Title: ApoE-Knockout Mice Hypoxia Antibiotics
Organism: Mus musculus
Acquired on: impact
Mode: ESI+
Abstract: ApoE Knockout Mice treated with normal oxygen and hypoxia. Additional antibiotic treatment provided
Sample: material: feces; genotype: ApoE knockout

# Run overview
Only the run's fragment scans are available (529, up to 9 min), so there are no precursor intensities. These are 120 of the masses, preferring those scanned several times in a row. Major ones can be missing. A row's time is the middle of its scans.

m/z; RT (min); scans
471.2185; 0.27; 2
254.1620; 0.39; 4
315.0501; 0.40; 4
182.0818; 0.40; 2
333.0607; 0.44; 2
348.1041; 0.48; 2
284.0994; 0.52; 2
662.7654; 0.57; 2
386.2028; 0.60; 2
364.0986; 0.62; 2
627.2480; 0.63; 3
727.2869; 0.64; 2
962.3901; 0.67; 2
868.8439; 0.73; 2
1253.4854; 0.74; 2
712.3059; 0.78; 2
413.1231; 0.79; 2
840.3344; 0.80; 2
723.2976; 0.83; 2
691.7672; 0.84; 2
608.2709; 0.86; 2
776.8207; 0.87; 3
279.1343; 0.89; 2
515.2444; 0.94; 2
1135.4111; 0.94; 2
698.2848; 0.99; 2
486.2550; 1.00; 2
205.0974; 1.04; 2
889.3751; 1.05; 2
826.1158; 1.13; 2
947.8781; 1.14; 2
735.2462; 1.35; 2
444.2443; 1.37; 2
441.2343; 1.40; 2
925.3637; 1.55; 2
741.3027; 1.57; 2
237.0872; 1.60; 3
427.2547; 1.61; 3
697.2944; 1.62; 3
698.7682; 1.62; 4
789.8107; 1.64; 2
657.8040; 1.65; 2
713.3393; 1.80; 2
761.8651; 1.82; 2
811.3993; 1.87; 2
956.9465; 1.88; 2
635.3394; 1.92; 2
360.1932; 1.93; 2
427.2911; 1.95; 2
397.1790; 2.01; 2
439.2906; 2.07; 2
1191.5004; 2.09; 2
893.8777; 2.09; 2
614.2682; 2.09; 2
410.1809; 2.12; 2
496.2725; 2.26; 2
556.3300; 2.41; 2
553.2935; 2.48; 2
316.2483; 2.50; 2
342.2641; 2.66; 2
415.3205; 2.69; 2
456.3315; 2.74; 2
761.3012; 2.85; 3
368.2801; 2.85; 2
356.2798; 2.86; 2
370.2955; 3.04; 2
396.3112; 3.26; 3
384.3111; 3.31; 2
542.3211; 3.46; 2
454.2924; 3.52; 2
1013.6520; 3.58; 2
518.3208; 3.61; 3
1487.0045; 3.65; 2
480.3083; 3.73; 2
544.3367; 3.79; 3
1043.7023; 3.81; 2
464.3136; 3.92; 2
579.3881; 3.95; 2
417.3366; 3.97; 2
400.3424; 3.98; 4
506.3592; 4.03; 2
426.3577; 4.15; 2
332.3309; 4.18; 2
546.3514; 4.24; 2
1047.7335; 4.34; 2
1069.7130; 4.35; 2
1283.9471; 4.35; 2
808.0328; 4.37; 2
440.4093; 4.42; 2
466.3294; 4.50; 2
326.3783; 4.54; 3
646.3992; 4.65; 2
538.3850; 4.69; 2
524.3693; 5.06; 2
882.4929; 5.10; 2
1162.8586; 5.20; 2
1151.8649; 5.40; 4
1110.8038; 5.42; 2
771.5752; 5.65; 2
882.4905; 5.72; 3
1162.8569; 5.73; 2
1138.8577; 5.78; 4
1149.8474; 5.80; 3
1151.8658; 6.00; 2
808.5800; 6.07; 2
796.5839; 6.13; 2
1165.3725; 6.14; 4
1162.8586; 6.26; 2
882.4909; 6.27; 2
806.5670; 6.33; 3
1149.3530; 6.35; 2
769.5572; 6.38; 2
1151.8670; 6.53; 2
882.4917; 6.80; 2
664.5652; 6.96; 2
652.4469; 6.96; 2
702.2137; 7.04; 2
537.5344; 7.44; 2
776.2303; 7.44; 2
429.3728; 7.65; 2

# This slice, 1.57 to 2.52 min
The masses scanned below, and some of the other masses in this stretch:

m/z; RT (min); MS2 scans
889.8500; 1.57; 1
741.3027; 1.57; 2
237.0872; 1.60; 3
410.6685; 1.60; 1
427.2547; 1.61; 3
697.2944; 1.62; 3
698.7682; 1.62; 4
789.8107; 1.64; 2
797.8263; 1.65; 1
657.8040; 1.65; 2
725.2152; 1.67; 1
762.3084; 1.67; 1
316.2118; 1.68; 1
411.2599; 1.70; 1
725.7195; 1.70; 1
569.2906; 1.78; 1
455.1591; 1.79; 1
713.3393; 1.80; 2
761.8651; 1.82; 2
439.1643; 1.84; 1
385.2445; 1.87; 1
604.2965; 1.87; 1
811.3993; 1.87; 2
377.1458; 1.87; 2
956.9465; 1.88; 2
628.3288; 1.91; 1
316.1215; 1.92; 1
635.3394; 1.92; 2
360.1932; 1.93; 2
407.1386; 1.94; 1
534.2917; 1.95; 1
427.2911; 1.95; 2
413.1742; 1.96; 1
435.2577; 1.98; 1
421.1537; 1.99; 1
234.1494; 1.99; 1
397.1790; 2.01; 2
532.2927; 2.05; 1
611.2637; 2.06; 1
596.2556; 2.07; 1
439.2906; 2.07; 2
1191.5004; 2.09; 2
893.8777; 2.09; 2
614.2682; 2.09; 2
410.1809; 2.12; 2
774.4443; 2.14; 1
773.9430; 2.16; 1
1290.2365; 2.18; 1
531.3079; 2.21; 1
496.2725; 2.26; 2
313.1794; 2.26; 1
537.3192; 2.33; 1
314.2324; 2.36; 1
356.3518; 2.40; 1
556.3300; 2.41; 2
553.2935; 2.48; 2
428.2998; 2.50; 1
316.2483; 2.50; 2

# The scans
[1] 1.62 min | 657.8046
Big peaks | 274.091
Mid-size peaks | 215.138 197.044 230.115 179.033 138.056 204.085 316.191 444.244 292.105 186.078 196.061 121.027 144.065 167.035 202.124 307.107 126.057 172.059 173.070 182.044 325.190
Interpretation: Low-mass fragments fit 138.056 C7H8NO2+. No confident formula. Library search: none.

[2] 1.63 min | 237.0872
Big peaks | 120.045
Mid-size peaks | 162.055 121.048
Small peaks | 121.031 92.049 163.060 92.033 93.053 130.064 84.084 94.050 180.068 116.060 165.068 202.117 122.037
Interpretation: Tentatively 2-[(4-acetamidobenzoyl)amino]acetic acid, CC(=O)Nc1ccc(C(=O)NCC(=O)O)cc1 (C11H12N2O4, [M+H]+). Estimated probability 0.68. Class: Benzene and substituted derivatives. A better scan would help confirm this.
Candidates for C11H12N2O4 [M+H]+, with the chance of each: 2-[(4-acetamidobenzoyl)amino]acetic acid, CC(=O)Nc1ccc(C(=O)NCC(=O)O)cc1 (68%); none of these (32%)
Fragment ions: 162.055 C9H8NO2+ loss of C2H5NO2; 120.045 C7H6NO+ loss of C4H7NO3; 92.049 C6H6N+ loss of C5H7NO4; 92.033 C2H6NO3+ loss of C9H7NO

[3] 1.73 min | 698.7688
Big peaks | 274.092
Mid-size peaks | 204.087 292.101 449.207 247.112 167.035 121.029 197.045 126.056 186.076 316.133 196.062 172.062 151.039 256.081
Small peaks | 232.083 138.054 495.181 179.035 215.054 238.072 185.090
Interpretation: Low-mass fragments fit 126.056 C6H8NO2+. No confident formula. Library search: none.

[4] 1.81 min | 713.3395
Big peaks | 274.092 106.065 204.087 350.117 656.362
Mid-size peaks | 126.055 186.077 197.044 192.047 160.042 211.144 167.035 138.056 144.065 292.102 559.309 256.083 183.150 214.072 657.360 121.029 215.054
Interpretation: Low-mass fragments fit 144.065 C6H10NO3+, 138.056 C7H8NO2+, 106.065 C7H8N+. Formula candidates: C42H53N2O4S2+ 0.09. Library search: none.

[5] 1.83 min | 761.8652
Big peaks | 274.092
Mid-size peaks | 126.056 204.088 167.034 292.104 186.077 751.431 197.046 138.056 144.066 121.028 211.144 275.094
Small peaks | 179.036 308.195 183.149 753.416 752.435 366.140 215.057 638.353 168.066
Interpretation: Low-mass fragments fit 168.066 C8H10NO3+, 144.066 C6H10NO3+, 126.056 C6H8NO2+. No confident formula. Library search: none.

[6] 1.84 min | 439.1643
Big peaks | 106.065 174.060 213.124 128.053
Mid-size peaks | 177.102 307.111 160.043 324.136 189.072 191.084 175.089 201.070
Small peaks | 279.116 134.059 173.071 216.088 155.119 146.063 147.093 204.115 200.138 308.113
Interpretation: C19H27N4O6S+; most likely C19H26N4O6S as [M+H]+. No structure assigned. Estimated probability 0.81. Class: Carboxylic acids and derivatives. A better scan would help confirm this.
Fragment ions: 307.111 C15H19N2O3S+ loss of C4H8N2O3; 279.116 C14H19N2O2S+ loss of C5H8N2O4; 216.088 C9H14NO5+; 213.124 C10H17N2O3+; 191.084 C7H15N2O2S+; 177.102 C10H13N2O+; 174.060 C7H12NO2S+; 173.071 C10H9N2O+; 160.043 C6H10NO2S+; 147.093 C9H11N2+; 146.063 C6H12NOS+; 128.053 C6H10NS+; 106.065 C7H8N+

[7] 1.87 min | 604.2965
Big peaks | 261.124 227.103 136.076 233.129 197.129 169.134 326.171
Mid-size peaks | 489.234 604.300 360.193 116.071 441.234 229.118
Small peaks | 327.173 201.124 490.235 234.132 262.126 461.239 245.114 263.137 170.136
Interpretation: Likely beta-casochemotide-1, CC(C)C(NC(=O)C1CCCN1C(=O)C(N)Cc1ccc(O)cc1)C(=O)NC(CCC(=O)O)C(=O)N1CCCC1C(=O)O or a close isomer (C29H41N5O9, [M+H]+). Estimated probability 0.73. Class: Polypeptides.
Fragment ions: 604.300 C29H42N5O9+ (precursor); 489.234 C24H33N4O7+ loss of C5H9NO2; 461.239 C23H33N4O6+ loss of C6H9NO3; 441.234 C20H33N4O7+ loss of C9H9NO2; 360.193 C19H26N3O4+; 326.171 C15H24N3O5+; 261.124 C14H17N2O3+; 245.114 C10H17N2O5+; 233.129 C13H17N2O2+; 229.118 C10H17N2O4+; 227.103 C10H15N2O4+; 201.124 C9H17N2O3+; 197.129 C10H17N2O2+; 169.134 C9H17N2O+; 136.076 C8H10NO+; 116.071 C5H10NO2+

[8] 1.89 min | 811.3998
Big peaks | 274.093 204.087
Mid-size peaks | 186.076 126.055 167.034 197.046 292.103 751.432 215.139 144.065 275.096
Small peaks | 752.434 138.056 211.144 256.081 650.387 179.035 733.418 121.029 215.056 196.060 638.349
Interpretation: Low-mass fragments fit 144.065 C6H10NO3+, 138.056 C7H8NO2+. No confident formula. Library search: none.

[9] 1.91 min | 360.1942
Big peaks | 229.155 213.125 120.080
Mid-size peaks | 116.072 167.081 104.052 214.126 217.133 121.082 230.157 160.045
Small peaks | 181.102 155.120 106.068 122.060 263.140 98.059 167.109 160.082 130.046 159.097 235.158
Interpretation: C19H26N3O4+; most likely C19H25N3O4 as [M+H]+. No structure assigned. Estimated probability 0.73.
Candidates for C19H25N3O4 [M+H]+, with the chance of each: Phe-Pro-Pro, NC(Cc1ccccc1)C(=O)N1CCCC1C(=O)N1CCCC1C(=O)O (18%); Pro-Phe-Pro, O=C(NC(Cc1ccccc1)C(=O)N1CCCC1C(=O)O)C1CCCN1 (3%); none of these (79%)
Fragment ions: 263.140 C14H19N2O3+ loss of C5H7NO; 235.158 C14H21NO2+•; 229.155 C11H21N2O3+ loss of C8H5NO; 217.133 C13H17N2O+ loss of C6H9NO3; 213.125 C10H17N2O3+ loss of C9H9NO; 181.102 C14H13+ loss of C5H13N3O4; 167.081 C8H11N2O2+ loss of C11H15NO2; 122.060 C7H8NO+; 116.072 C5H10NO2+; 98.059 C5H8NO+

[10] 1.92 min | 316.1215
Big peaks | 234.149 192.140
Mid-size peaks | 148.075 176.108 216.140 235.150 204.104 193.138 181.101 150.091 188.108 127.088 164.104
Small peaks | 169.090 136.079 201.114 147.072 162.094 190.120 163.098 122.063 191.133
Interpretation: No confident formula. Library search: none.

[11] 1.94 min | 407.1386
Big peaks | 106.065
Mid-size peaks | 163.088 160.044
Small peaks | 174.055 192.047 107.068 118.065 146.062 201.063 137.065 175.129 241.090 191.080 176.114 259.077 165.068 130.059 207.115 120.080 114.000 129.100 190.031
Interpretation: [M+H]+ of C18H22N4O5S; a weak lead is CNC(=O)NC(C(=O)NC1C(=O)N2C1SC(C)(C)C2C(=O)O)c1ccccc1 or something close to it. Estimated probability 0.52. Class: Peptidomimetics.
Fragment ions: 192.047 C10H10NOS+; 174.055 C10H8NO2+; 163.088 C9H11N2O+; 160.044 C6H10NO2S+; 118.065 C8H8N+; 106.065 C7H8N+

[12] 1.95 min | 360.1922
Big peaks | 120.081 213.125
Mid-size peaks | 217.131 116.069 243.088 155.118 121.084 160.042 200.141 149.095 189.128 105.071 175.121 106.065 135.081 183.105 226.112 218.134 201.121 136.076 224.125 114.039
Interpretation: C19H26N3O4+; most likely C19H25N3O4 as [M+H]+. No structure assigned. A better scan would help confirm this. Estimated probability 0.71.
Candidates for C19H25N3O4 [M+H]+, with the chance of each: Phe-Pro-Pro, NC(Cc1ccccc1)C(=O)N1CCCC1C(=O)N1CCCC1C(=O)O (14%); none of these (86%)
Fragment ions: 243.088 C14H13NO3+•; 226.112 C14H14N2O+•; 213.125 C10H17N2O3+ loss of C9H9NO; 200.141 C9H18N3O2+ loss of C10H8O2; 189.128 C13H17O+ loss of C6H9N3O3; 183.105 C13H13N+•; 155.118 C8H15N2O+; 136.076 C8H10NO+; 135.081 C9H11O+; 120.081 C8H10N+; 106.065 C7H8N+; 105.071 C8H9+

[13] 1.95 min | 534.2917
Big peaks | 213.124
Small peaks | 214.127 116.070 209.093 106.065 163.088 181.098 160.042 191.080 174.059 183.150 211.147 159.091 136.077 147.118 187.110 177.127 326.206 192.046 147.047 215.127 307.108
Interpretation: Low-mass fragments fit 159.091 C10H11N2+, 116.070 C5H10NO2+, 106.065 C7H8N+. No confident formula. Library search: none.

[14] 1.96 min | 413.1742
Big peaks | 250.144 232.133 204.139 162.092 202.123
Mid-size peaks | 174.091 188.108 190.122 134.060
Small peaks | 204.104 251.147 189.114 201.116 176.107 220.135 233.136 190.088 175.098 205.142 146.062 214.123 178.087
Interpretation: Tentative composition C19H29N2O6S+. A better scan would help confirm this. Estimated probability 0.75.
Fragment ions: 250.144 C14H20NO3+ loss of C5H9NO3S; 232.133 C14H18NO2+ loss of C5H11NO4S; 220.135 C13H18NO2+ loss of C6H11NO4S; 214.123 C14H16NO+ loss of C5H13NO5S; 204.139 C13H18NO+; 202.123 C13H16NO+; 201.116 C13H15NO+•; 190.122 C12H16NO+; 190.088 C11H12NO2+; 189.114 C12H15NO+•; 188.108 C12H14NO+; 178.087 C10H12NO2+; 176.107 C11H14NO+; 175.098 C8H15O4+; 174.091 C11H12NO+; 162.092 C10H12NO+; 134.060 C8H8NO+

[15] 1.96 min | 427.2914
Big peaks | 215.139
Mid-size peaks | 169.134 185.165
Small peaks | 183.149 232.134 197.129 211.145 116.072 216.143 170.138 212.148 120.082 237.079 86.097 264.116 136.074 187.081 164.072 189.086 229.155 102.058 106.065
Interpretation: C21H39N4O5+; most likely C21H38N4O5 as [M+H]+. No structure assigned. Estimated probability 0.89. Class: Polypeptides.
Candidates for C21H38N4O5 [M+H]+, with the chance of each: CC(C)CC(NC(=O)C(N)C(C)C)C(=O)N1CCCC1C(=O)NC(C(=O)O)C(C)C (23%); CCC(C)C(NC(=O)C(N)C(C)C)C(=O)N1CCCC1C(=O)NC(C(=O)O)C(C)C (in silico) (9%); none of these (68%)
Fragment ions: 232.134 C14H18NO2+; 215.139 C10H19N2O3+; 211.145 C11H19N2O2+; 197.129 C10H17N2O2+; 185.165 C10H21N2O+; 183.149 C10H19N2O+; 169.134 C9H17N2O+; 116.072 C5H10NO2+; 86.097 C5H12N+

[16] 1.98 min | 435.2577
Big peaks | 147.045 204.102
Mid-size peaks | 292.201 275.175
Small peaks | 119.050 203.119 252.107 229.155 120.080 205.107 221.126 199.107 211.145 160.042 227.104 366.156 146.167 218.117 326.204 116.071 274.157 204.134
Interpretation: Tentative composition C22H35N4O5+. A better scan would help confirm this. Estimated probability 0.59.
Fragment ions: 292.201 C16H26N3O2+ loss of C6H9NO3; 275.175 C16H23N2O2+ loss of C6H12N2O3; 229.155 C11H21N2O3+; 227.104 C10H15N2O4+; 218.117 C13H16NO2+; 211.145 C11H19N2O2+; 204.134 C8H18N3O3+; 204.102 C12H14NO2+; 203.119 C12H15N2O+; 199.107 C9H15N2O3+; 147.045 C9H7O2+; 146.167 C7H20N3+; 120.080 C8H10N+; 119.050 C8H7O+; 116.071 C5H10NO2+

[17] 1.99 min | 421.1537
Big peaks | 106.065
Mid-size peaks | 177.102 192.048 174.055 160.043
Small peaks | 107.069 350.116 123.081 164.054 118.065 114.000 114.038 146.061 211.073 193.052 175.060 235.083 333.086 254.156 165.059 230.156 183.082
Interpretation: [M+H]+ of C19H24N4O5S; a weak lead is CC(N)C(=O)NC(C(=O)NC1C(=O)N2C1SC(C)(C)C2C(=O)O)c1ccccc1 or something close to it. Estimated probability 0.61. Class: Peptidomimetics.
Fragment ions: 350.116 C16H20N3O4S+ loss of C3H5NO; 192.048 C10H10NOS+; 177.102 C10H13N2O+; 174.055 C10H8NO2+; 164.054 C9H10NS+; 160.043 C6H10NO2S+; 123.081 C8H11O+; 118.065 C8H8N+; 114.000 C4H4NOS+; 106.065 C7H8N+

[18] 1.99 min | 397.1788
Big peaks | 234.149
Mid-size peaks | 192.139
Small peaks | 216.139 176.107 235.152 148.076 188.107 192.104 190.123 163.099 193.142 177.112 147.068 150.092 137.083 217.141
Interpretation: Tentative composition C19H29N2O5S+. Estimated probability 0.56.
Fragment ions: 234.149 C14H20NO2+ loss of C5H9NO3S; 216.139 C14H18NO+ loss of C5H11NO4S; 192.139 C12H18NO+; 176.107 C11H14NO+; 148.076 C9H10NO+

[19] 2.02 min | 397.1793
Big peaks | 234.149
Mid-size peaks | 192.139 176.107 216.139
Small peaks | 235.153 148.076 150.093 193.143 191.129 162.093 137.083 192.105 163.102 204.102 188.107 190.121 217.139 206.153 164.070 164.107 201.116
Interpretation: Tentative composition C19H29N2O5S+. Estimated probability 0.56.
Fragment ions: 234.149 C14H20NO2+ loss of C5H9NO3S; 216.139 C14H18NO+ loss of C5H11NO4S; 192.139 C12H18NO+; 176.107 C11H14NO+; 148.076 C9H10NO+

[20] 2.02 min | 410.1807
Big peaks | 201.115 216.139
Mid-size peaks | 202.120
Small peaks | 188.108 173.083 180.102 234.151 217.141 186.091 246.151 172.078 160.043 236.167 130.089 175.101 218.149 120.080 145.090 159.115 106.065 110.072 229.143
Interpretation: Tentative composition C20H28NO8+. A better scan would help confirm this. Estimated probability 0.71.
Fragment ions: 246.151 C15H20NO2+ loss of C5H8O6; 234.151 C14H20NO2+ loss of C6H8O6; 216.139 C14H18NO+ loss of C6H10O7; 201.115 C13H15NO+•; 188.108 C12H14NO+; 186.091 C12H12NO+; 180.102 C10H14NO2+; 173.083 C11H11NO+•

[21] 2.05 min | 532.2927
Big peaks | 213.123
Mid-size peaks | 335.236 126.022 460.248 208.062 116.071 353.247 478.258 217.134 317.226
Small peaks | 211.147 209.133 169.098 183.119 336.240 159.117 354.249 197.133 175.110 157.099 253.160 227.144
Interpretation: Tentative composition C26H46NO8S+. Estimated probability 0.89.
Fragment ions: 460.248 C23H40O7S+•; 354.249 C16H36NO7+ loss of C10H10OS; 353.247 C24H33O2+; 335.236 C24H31O+; 317.226 C24H29+; 253.160 C18H21O+; 227.144 C16H19O+; 211.147 C16H19+; 209.133 C16H17+; 208.062 C10H10NO4+; 197.133 C15H17+; 183.119 C11H19S+; 159.117 C12H15+; 126.022 C2H8NO3S+; 116.071 C5H10NO2+

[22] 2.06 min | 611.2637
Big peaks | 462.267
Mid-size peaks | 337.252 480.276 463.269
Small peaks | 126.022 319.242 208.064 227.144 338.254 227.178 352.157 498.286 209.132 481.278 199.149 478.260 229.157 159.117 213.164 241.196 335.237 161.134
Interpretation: C26H47N2O10S2+; most likely C26H43NO10S2 as [M+NH4]+. No structure assigned. A better scan would help confirm this. Estimated probability 0.74.
Fragment ions: 227.178 C17H23+; 227.144 C16H19O+; 208.064 C7H14NO4S+; 126.022 C2H8NO3S+

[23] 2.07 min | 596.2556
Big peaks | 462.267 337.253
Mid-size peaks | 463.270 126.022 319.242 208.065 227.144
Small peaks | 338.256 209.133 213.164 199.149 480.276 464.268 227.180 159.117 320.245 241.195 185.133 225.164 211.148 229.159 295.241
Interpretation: [M+H]+ of C26H45NO10S2; a weak lead is 3-Sulfocholyltaurine, CC(CCC(=O)NCCS(=O)(=O)O)C1CCC2C3C(O)CC4CC(OS(=O)(=O)O)CCC4(C)C3CC(O)C12C or something close to it. Estimated probability 0.53. Class: Steroids and steroid derivatives.
Candidates for C26H45NO10S2 [M+H]+, with the chance of each: 3-Sulfocholyltaurine, CC(CCC(=O)NCCS(=O)(=O)O)C1CCC2C3C(O)CC4CC(OS(=O)(=O)O)CCC4(C)C3CC(O)C12C (40%); CC(CCC(=O)NCCS(=O)(=O)O)C1CCC2C3C(OS(=O)(=O)O)CC4CC(O)CCC4(C)C3CC(O)C12C (13%); CC(CCC(=O)NCCS(=O)(=O)O)C1CCC2C3C(OS(=O)(=O)O)C(O)C4CC(O)CCC4(C)C3CCC12C (6%); none of these (41%)
Fragment ions: 337.253 C24H33O+; 319.242 C24H31+; 227.180 C17H23+; 227.144 C16H19O+; 213.164 C16H21+; 209.133 C16H17+; 208.065 C7H14NO4S+; 199.149 C15H19+; 159.117 C12H15+; 126.022 C2H8NO3S+

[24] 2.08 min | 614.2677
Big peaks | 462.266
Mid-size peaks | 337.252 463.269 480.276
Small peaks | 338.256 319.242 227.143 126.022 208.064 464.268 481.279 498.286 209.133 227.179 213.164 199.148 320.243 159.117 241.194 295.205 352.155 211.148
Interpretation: Tentative composition C26H48NO11S2+. This ion alone may not settle the call. Estimated probability 0.55.
Fragment ions: 337.252 C24H33O+; 319.242 C24H31+; 227.179 C17H23+; 227.143 C16H19O+; 213.164 C16H21+; 209.133 C16H17+; 208.064 C7H14NO4S+; 126.022 C2H8NO3S+

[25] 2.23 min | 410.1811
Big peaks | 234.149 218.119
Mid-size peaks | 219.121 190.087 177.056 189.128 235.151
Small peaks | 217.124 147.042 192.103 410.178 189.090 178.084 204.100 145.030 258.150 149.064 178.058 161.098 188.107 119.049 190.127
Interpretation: Tentative composition C20H28NO8+. A better scan would help confirm this. Estimated probability 0.78.
Fragment ions: 410.178 C20H28NO8+ (precursor); 258.150 C16H20NO2+ loss of C4H8O6; 234.149 C14H20NO2+ loss of C6H8O6; 218.119 C13H16NO2+ loss of C7H12O6; 192.103 C11H14NO2+; 190.087 C11H12NO2+; 189.128 C13H17O+; 189.090 C12H13O2+; 177.056 C10H9O3+

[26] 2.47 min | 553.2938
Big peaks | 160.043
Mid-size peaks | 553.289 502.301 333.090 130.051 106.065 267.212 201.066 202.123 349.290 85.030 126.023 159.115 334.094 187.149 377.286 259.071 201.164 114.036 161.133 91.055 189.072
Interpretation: Low-mass fragments fit 161.133 C12H17+, 106.065 C7H8N+, 91.055 C7H7+. Possible markers: 91.055 (benzyl or tropylium). No confident formula. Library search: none.

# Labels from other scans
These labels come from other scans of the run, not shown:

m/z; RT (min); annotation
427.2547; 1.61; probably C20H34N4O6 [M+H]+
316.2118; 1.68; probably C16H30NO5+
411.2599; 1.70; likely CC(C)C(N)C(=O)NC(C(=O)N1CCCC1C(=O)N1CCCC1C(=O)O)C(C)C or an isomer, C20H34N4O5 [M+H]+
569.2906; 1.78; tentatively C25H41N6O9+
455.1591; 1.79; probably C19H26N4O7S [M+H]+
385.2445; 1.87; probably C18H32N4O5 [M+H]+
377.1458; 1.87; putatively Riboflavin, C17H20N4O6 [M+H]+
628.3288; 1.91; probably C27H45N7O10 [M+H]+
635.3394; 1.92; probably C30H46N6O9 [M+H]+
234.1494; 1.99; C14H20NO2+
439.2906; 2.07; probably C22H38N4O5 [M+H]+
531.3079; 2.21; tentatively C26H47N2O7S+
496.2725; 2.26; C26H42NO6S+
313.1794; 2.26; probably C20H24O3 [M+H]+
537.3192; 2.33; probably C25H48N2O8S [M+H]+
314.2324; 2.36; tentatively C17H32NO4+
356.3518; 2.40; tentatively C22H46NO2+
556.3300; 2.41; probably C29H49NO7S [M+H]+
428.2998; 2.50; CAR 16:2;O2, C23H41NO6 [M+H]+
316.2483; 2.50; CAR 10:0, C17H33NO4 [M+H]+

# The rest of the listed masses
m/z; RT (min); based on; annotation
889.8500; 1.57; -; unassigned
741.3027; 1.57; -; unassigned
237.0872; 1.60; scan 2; tentatively 2-[(4-acetamidobenzoyl)amino]acetic acid, C11H12N2O4 [M+H]+
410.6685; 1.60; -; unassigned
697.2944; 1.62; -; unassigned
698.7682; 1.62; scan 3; unassigned
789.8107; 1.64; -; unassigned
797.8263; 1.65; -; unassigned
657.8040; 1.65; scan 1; unassigned
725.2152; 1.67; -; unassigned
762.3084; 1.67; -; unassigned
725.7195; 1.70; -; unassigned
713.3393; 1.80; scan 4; unassigned
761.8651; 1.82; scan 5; unassigned
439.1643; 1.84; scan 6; probably C19H26N4O6S [M+H]+
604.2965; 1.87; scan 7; likely beta-casochemotide-1 or an isomer, C29H41N5O9 [M+H]+
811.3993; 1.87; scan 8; unassigned
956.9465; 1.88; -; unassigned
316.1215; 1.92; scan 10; unassigned
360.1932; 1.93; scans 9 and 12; probably C19H25N3O4 [M+H]+
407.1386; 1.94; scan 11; tentatively CNC(=O)NC(C(=O)NC1C(=O)N2C1SC(C)(C)C2C(=O)O)c1ccccc1 or an isomer, C18H22N4O5S [M+H]+
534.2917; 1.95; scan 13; unassigned
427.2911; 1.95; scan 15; probably C21H38N4O5 [M+H]+
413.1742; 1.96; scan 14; tentatively C19H29N2O6S+
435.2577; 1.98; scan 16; tentatively C22H35N4O5+
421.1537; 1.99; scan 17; tentatively CC(N)C(=O)NC(C(=O)NC1C(=O)N2C1SC(C)(C)C2C(=O)O)c1ccccc1 or an isomer, C19H24N4O5S [M+H]+
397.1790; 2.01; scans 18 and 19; tentatively C19H29N2O5S+
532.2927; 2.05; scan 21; tentatively C26H46NO8S+
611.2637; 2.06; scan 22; probably C26H43NO10S2 [M+NH4]+
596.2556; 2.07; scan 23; tentatively 3-Sulfocholyltaurine or an isomer, C26H45NO10S2 [M+H]+
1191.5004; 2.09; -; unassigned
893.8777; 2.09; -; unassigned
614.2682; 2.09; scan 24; tentatively C26H48NO11S2+
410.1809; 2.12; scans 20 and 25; tentatively C20H28NO8+
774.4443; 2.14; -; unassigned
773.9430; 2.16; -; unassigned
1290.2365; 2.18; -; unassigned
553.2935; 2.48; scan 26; unassigned